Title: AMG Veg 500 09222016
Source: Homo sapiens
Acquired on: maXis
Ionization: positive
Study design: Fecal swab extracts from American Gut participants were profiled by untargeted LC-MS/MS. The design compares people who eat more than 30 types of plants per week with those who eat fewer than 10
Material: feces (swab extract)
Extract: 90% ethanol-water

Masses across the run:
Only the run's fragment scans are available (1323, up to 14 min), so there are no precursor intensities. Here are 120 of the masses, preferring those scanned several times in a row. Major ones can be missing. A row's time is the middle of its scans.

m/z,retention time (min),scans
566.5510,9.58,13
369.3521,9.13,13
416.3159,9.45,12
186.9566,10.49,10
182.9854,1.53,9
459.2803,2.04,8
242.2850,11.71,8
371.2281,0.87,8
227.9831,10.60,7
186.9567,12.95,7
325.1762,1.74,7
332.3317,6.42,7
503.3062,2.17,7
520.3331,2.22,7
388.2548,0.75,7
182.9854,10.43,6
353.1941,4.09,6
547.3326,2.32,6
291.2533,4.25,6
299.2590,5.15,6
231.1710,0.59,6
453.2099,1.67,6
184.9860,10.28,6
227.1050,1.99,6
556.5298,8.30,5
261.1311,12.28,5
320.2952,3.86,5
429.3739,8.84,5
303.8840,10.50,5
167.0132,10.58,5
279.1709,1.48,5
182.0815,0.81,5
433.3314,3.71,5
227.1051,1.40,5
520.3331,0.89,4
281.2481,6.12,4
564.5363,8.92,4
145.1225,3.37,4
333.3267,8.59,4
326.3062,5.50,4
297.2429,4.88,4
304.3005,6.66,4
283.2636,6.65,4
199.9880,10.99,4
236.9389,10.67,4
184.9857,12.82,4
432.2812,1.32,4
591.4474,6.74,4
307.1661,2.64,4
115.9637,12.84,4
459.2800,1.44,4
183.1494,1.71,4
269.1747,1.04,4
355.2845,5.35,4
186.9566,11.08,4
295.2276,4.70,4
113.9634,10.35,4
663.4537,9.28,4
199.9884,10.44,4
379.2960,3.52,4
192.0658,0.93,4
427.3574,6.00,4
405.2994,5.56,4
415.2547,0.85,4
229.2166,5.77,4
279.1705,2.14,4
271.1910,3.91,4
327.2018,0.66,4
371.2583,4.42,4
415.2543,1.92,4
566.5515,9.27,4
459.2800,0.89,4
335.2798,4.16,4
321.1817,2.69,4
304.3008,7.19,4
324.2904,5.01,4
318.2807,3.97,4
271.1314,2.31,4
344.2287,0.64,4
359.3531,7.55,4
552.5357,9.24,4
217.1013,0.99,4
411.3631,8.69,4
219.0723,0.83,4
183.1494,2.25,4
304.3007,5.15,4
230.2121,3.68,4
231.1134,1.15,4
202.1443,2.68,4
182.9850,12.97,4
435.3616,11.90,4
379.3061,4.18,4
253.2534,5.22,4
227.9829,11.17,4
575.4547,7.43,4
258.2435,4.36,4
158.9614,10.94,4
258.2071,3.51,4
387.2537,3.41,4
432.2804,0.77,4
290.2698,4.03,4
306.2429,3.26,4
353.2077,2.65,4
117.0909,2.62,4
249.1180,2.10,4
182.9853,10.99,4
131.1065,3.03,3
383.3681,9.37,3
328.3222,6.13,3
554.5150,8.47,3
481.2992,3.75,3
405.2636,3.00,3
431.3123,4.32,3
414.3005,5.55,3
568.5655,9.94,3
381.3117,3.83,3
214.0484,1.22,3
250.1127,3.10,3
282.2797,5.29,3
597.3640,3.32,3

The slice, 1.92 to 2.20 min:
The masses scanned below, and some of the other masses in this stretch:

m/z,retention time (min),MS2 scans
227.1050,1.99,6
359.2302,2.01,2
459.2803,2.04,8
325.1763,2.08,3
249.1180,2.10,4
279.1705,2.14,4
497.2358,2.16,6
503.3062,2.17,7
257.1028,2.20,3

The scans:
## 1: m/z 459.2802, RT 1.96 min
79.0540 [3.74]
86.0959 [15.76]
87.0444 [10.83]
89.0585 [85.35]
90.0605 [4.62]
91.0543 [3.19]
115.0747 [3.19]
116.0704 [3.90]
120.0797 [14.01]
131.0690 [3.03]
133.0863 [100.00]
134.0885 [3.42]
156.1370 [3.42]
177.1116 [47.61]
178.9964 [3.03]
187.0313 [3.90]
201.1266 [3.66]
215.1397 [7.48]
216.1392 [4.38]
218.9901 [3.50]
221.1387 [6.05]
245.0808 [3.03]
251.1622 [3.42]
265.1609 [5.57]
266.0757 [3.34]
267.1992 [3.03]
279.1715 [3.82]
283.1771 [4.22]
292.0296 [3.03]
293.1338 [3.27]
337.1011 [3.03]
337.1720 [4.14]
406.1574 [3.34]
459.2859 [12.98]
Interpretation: Fragments with one fitting formula: 133.0863 C6H13O3+, 87.0444 C4H7O2+, 86.0959 C5H12N+. Often a marker: 133.0863 (polyethylene glycol unit), 86.0959 (leucine or isoleucine immonium); isomers are possible.

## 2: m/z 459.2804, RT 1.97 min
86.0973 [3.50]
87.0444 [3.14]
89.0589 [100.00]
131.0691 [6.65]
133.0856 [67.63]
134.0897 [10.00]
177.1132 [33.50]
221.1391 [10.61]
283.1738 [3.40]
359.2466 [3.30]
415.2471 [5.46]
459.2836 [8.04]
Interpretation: [M+H]+ of C20H42O11; best candidate, uncertain: decaethylene glycol, OCCOCCOCCOCCOCCOCCOCCOCCOCCOCCO. This scan alone may not settle the call.
Candidates for C20H42O11 [M+H]+, with the chance of each: decaethylene glycol, OCCOCCOCCOCCOCCOCCOCCOCCOCCOCCO (0.69); not listed (0.31)
Peaks: 89.0589 C4H9O2+; 133.0856 C6H13O3+; 221.1391 C10H21O5+; 459.2836 C20H43O11+ precursor

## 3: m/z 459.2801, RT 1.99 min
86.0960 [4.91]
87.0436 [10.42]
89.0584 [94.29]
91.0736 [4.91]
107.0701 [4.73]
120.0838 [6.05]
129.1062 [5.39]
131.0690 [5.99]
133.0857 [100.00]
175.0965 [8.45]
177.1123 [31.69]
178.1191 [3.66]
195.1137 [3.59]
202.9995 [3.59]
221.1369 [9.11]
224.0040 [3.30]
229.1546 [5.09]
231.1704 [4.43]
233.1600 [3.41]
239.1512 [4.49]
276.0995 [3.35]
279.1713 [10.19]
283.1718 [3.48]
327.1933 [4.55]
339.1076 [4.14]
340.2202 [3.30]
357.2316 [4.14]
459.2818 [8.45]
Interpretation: [M+H]+ of C20H42O11; best candidate, uncertain: decaethylene glycol, OCCOCCOCCOCCOCCOCCOCCOCCOCCOCCO. This scan alone may not settle the call.
Candidates for C20H42O11 [M+H]+, with the chance of each: decaethylene glycol, OCCOCCOCCOCCOCCOCCOCCOCCOCCOCCO (0.69); not listed (0.31)
Peaks: 87.0436 C4H7O2+; 107.0701 C4H11O3+; 133.0857 C6H13O3+; 175.0965 C8H15O4+; 177.1123 C8H17O4+; 459.2818 C20H43O11+ precursor

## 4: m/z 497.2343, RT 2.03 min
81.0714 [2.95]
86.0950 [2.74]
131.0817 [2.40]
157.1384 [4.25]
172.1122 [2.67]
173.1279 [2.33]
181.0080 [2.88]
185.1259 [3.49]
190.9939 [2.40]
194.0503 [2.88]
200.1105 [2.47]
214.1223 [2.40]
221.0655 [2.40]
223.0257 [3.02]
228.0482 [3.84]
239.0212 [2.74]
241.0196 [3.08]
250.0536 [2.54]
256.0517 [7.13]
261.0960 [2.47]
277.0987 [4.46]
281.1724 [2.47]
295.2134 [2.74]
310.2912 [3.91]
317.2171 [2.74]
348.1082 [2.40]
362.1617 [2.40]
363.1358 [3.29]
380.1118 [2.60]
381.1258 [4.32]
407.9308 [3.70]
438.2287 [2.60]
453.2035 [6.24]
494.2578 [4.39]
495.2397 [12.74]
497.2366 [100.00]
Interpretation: Neutral losses: C12H20O10 to 173.1279. Fragments with one fitting formula: 172.1122 C12H14N+, 131.0817 C5H11N2O2+.

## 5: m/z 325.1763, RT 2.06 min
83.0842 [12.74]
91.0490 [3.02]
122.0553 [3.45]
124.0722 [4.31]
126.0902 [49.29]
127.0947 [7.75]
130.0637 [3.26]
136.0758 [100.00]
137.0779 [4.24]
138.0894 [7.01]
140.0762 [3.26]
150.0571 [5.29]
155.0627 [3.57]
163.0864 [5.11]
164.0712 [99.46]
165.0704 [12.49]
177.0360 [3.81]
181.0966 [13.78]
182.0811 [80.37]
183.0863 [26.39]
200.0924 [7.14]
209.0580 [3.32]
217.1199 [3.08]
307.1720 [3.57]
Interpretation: Tentative composition C16H25N2O5+. The call may need more than this one scan.
Peaks: 126.0902 C7H12NO+ loss of C9H13NO4; 136.0758 C8H10NO+ loss of C8H15NO4; 163.0864 C9H11N2O+ loss of C7H14O4; 164.0712 C9H10NO2+ loss of C7H15NO3; 165.0704 C13H9+; 181.0966 C9H13N2O2+ loss of C7H12O3; 182.0811 C9H12NO3+ loss of C7H13NO2; 200.0924 C9H14NO4+ loss of C7H11NO

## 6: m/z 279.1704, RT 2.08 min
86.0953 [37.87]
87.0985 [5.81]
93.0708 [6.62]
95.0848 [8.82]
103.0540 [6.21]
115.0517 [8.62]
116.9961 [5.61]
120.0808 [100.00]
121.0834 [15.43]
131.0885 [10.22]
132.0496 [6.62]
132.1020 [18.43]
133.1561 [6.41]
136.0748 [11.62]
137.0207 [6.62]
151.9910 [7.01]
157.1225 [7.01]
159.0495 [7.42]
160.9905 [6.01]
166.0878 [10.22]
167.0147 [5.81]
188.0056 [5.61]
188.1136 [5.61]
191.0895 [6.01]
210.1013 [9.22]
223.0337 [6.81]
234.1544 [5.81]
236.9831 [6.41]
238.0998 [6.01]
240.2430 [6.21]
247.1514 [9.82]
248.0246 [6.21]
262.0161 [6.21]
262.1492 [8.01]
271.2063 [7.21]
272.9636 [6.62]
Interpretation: Ion C15H23N2O3+, likely [M+H]+ of C15H22N2O3; structure open. Class: Carboxylic acids and derivatives.
Peaks: 95.0848 C7H11+ loss of C8H12N2O3; 103.0540 C8H7+ loss of C7H16N2O3; 120.0808 C8H10N+ loss of C7H13NO3; 132.1020 C6H14NO2+ loss of C9H9NO; 136.0748 C8H10NO+ loss of C7H13NO2; 157.1225 C9H17O2+ loss of C6H6N2O

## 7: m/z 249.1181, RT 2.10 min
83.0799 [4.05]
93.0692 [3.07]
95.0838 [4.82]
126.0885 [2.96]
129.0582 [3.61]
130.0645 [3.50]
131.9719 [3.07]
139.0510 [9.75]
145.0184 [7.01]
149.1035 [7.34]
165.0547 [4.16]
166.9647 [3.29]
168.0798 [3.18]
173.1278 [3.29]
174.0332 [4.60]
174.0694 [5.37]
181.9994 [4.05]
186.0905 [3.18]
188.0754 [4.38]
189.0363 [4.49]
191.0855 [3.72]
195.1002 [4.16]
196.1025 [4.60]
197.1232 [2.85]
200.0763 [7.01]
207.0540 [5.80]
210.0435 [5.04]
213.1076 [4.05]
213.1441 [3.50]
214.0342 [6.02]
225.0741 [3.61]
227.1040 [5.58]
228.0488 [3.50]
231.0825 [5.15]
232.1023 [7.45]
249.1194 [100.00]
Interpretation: Fragments with one fitting formula: 130.0645 C9H8N+. Often a marker: 130.0645 (indole methylene); isomers are possible.

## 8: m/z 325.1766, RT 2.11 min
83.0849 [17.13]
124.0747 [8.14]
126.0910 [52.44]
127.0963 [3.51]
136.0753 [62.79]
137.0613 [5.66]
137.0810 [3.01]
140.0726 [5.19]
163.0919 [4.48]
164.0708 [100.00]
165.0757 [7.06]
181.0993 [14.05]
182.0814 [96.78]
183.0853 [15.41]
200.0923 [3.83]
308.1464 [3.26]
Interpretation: Tentative composition C16H25N2O5+. The call may need more than this one scan.
Peaks: 83.0849 C6H11+; 124.0747 C7H10NO+; 126.0910 C7H12NO+ loss of C9H13NO4; 136.0753 C8H10NO+ loss of C8H15NO4; 164.0708 C9H10NO2+ loss of C7H15NO3; 182.0814 C9H12NO3+ loss of C7H13NO2

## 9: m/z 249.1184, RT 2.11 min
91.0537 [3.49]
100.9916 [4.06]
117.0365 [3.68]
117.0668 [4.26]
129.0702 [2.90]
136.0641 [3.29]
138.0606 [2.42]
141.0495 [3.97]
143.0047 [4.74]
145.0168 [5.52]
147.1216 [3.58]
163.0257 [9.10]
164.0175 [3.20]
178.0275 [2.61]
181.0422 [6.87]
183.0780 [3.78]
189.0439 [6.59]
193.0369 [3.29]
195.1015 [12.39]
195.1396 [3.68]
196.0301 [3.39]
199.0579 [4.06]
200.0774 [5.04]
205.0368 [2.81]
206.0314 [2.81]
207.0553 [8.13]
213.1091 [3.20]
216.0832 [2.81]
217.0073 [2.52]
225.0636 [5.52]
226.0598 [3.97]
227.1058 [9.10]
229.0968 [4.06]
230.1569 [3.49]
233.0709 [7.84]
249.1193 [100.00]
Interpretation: Fragments with one fitting formula: 91.0537 C7H7+. Often a marker: 91.0537 (benzyl or tropylium); isomers are possible.

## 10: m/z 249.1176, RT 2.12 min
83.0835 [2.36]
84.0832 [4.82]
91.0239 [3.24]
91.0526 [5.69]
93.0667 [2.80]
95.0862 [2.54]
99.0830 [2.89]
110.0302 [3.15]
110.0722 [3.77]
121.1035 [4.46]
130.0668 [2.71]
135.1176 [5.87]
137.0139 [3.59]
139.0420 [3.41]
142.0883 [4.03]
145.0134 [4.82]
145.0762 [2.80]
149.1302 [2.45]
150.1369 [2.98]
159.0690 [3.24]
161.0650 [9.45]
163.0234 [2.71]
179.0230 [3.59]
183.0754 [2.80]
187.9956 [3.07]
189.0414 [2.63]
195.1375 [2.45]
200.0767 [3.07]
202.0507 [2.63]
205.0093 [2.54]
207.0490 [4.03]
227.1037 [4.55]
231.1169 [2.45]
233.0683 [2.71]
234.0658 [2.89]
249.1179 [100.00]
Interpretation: Fragments with one fitting formula: 145.0762 C9H9N2+, 95.0862 C7H11+.

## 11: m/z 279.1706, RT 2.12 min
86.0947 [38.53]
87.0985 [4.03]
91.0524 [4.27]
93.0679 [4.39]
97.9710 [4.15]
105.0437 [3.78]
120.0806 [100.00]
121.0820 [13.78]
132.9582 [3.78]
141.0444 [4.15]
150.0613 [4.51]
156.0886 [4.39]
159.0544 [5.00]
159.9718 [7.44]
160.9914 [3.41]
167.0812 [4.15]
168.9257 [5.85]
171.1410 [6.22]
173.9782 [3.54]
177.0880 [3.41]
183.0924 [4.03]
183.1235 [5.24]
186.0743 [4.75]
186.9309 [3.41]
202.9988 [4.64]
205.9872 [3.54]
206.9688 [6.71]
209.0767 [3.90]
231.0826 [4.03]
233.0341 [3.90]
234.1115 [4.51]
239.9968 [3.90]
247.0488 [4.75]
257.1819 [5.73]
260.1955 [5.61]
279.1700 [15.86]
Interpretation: Ion C15H23N2O3+, likely [M+H]+ of C15H22N2O3; structure open. Class: Carboxylic acids and derivatives.
Peaks: 120.0806 C8H10N+ loss of C7H13NO3; 141.0444 C9H5N2+; 167.0812 C8H11N2O2+ loss of C7H12O; 183.0924 C12H11N2+; 234.1115 C13H16NO3+ loss of C2H7N; 279.1700 C15H23N2O3+ precursor

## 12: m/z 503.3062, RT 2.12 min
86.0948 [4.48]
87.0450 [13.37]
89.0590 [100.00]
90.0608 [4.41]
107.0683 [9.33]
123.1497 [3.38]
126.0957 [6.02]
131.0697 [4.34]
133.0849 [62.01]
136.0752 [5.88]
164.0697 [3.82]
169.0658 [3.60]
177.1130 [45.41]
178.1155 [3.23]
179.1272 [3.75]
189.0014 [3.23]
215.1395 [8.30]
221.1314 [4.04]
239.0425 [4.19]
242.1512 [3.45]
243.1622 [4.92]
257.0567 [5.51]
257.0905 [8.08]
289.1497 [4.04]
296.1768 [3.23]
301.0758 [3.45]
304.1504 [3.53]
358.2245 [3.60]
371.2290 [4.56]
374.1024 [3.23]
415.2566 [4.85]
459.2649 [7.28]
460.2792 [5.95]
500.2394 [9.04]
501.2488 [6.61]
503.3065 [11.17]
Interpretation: [M+H]+ of C22H46O12, probably undecaethylene glycol, OCCOCCOCCOCCOCCOCCOCCOCCOCCOCCOCCO. Class: Organooxygen compounds. This scan alone may not settle the call.
Candidates for C22H46O12 [M+H]+, with the chance of each: undecaethylene glycol, OCCOCCOCCOCCOCCOCCOCCOCCOCCOCCOCCO (0.78); not listed (0.22)
Peaks: 89.0590 C4H9O2+ (*CCOCCO); 131.0697 C6H11O3+; 133.0849 C6H13O3+ (*CCOCCOCCO); 177.1130 C8H17O4+ (*CCOCCOCCOCCO); 221.1314 C17H17+; 503.3065 C22H47O12+ precursor

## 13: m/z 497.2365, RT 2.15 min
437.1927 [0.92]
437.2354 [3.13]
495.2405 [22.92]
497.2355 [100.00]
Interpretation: Tentative composition C20H42KO11+. This ion alone may not settle the call.

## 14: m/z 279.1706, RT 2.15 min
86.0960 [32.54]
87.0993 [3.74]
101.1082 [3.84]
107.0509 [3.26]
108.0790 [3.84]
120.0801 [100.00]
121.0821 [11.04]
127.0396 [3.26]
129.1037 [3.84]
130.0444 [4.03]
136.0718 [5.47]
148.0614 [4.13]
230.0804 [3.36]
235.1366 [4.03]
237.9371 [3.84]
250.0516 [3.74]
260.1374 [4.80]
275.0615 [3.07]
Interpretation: Ion C15H23N2O3+, likely [M+H]+ of C15H22N2O3; structure open. Class: Carboxylic acids and derivatives. This scan alone may not settle the call.
Candidates for C15H22N2O3 [M+H]+, with the chance of each: H-Leu-Phe-OH, CC(C)CC(N)C(=O)NC(Cc1ccccc1)C(=O)O (0.13); H-Ile-Phe, CCC(C)C(N)C(=O)NC(Cc1ccccc1)C(=O)O (0.03); not listed (0.84)
Peaks: 86.0960 C5H12N+ loss of C10H11NO3; 120.0801 C8H10N+ loss of C7H13NO3

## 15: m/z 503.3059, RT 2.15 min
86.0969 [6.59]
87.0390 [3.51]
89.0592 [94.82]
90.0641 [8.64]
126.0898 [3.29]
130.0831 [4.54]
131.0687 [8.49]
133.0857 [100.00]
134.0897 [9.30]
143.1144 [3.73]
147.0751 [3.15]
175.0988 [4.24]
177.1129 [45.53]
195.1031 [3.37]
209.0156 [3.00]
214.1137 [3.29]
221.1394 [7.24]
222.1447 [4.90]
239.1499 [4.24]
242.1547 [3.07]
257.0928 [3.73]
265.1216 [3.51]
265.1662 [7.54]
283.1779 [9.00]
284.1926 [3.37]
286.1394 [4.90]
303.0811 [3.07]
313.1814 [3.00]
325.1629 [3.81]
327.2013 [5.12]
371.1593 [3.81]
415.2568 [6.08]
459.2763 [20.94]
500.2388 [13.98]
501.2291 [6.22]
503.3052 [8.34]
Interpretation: [M+H]+ of C22H46O12, probably undecaethylene glycol, OCCOCCOCCOCCOCCOCCOCCOCCOCCOCCOCCO. Class: Organooxygen compounds. This scan alone may not settle the call.
Candidates for C22H46O12 [M+H]+, with the chance of each: undecaethylene glycol, OCCOCCOCCOCCOCCOCCOCCOCCOCCOCCOCCO (0.77); not listed (0.23)
Peaks: 89.0592 C4H9O2+ (*CCOCCO); 133.0857 C6H13O3+ (*CCOCCOCCO); 177.1129 C8H17O4+ (*CCOCCOCCOCCO); 327.2013 C14H31O8+ (*OCCOCCOCCOCCOCCOCCOCCO); 503.3052 C22H47O12+ precursor

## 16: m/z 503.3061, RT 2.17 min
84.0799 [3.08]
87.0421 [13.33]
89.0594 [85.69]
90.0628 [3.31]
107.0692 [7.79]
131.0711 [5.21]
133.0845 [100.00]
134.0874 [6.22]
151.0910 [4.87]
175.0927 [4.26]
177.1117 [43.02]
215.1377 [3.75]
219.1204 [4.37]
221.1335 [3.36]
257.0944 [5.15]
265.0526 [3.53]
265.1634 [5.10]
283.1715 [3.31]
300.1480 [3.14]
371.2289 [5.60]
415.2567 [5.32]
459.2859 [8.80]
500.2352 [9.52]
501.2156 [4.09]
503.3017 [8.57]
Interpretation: Composition C22H47O12+; not identified further. Class: Organooxygen compounds. This scan alone may not settle the call.
Peaks: 89.0594 C4H9O2+; 131.0711 C6H11O3+; 177.1117 C8H17O4+; 265.1634 C12H25O6+; 371.2289 C16H35O9+ loss of C6H12O3; 503.3017 C22H47O12+ precursor

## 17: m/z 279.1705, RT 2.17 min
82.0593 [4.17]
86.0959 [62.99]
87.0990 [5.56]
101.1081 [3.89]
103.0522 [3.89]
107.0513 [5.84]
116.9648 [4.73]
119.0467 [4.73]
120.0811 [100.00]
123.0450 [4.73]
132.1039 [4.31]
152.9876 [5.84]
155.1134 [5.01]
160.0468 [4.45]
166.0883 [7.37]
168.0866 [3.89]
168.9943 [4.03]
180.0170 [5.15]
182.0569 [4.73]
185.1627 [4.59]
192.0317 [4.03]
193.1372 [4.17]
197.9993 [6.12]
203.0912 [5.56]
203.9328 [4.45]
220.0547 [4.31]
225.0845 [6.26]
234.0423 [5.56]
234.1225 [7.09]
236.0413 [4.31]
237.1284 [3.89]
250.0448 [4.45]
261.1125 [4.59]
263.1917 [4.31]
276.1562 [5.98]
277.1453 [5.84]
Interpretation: Ion C15H23N2O3+, likely [M+H]+ of C15H22N2O3; structure open. Class: Carboxylic acids and derivatives.
Candidates for C15H22N2O3 [M+H]+, with the chance of each: H-Leu-Phe-OH, CC(C)CC(N)C(=O)NC(Cc1ccccc1)C(=O)O (0.14); H-Ile-Phe, CCC(C)C(N)C(=O)NC(Cc1ccccc1)C(=O)O (0.03); not listed (0.83)
Peaks: 86.0959 C5H12N+ loss of C10H11NO3; 120.0811 C8H10N+ loss of C7H13NO3

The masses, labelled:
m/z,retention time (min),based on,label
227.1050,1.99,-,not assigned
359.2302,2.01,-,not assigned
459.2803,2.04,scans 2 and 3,"tentatively decaethylene glycol, C20H42O11 [M+H]+, usually a lab contaminant"
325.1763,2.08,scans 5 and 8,tentatively C16H25N2O5+
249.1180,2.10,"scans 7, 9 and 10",not assigned
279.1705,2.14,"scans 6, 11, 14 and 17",probably C15H22N2O3 [M+H]+
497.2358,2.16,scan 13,tentatively C20H42KO11+
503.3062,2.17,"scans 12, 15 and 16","likely undecaethylene glycol, C22H46O12 [M+H]+, usually a lab contaminant"
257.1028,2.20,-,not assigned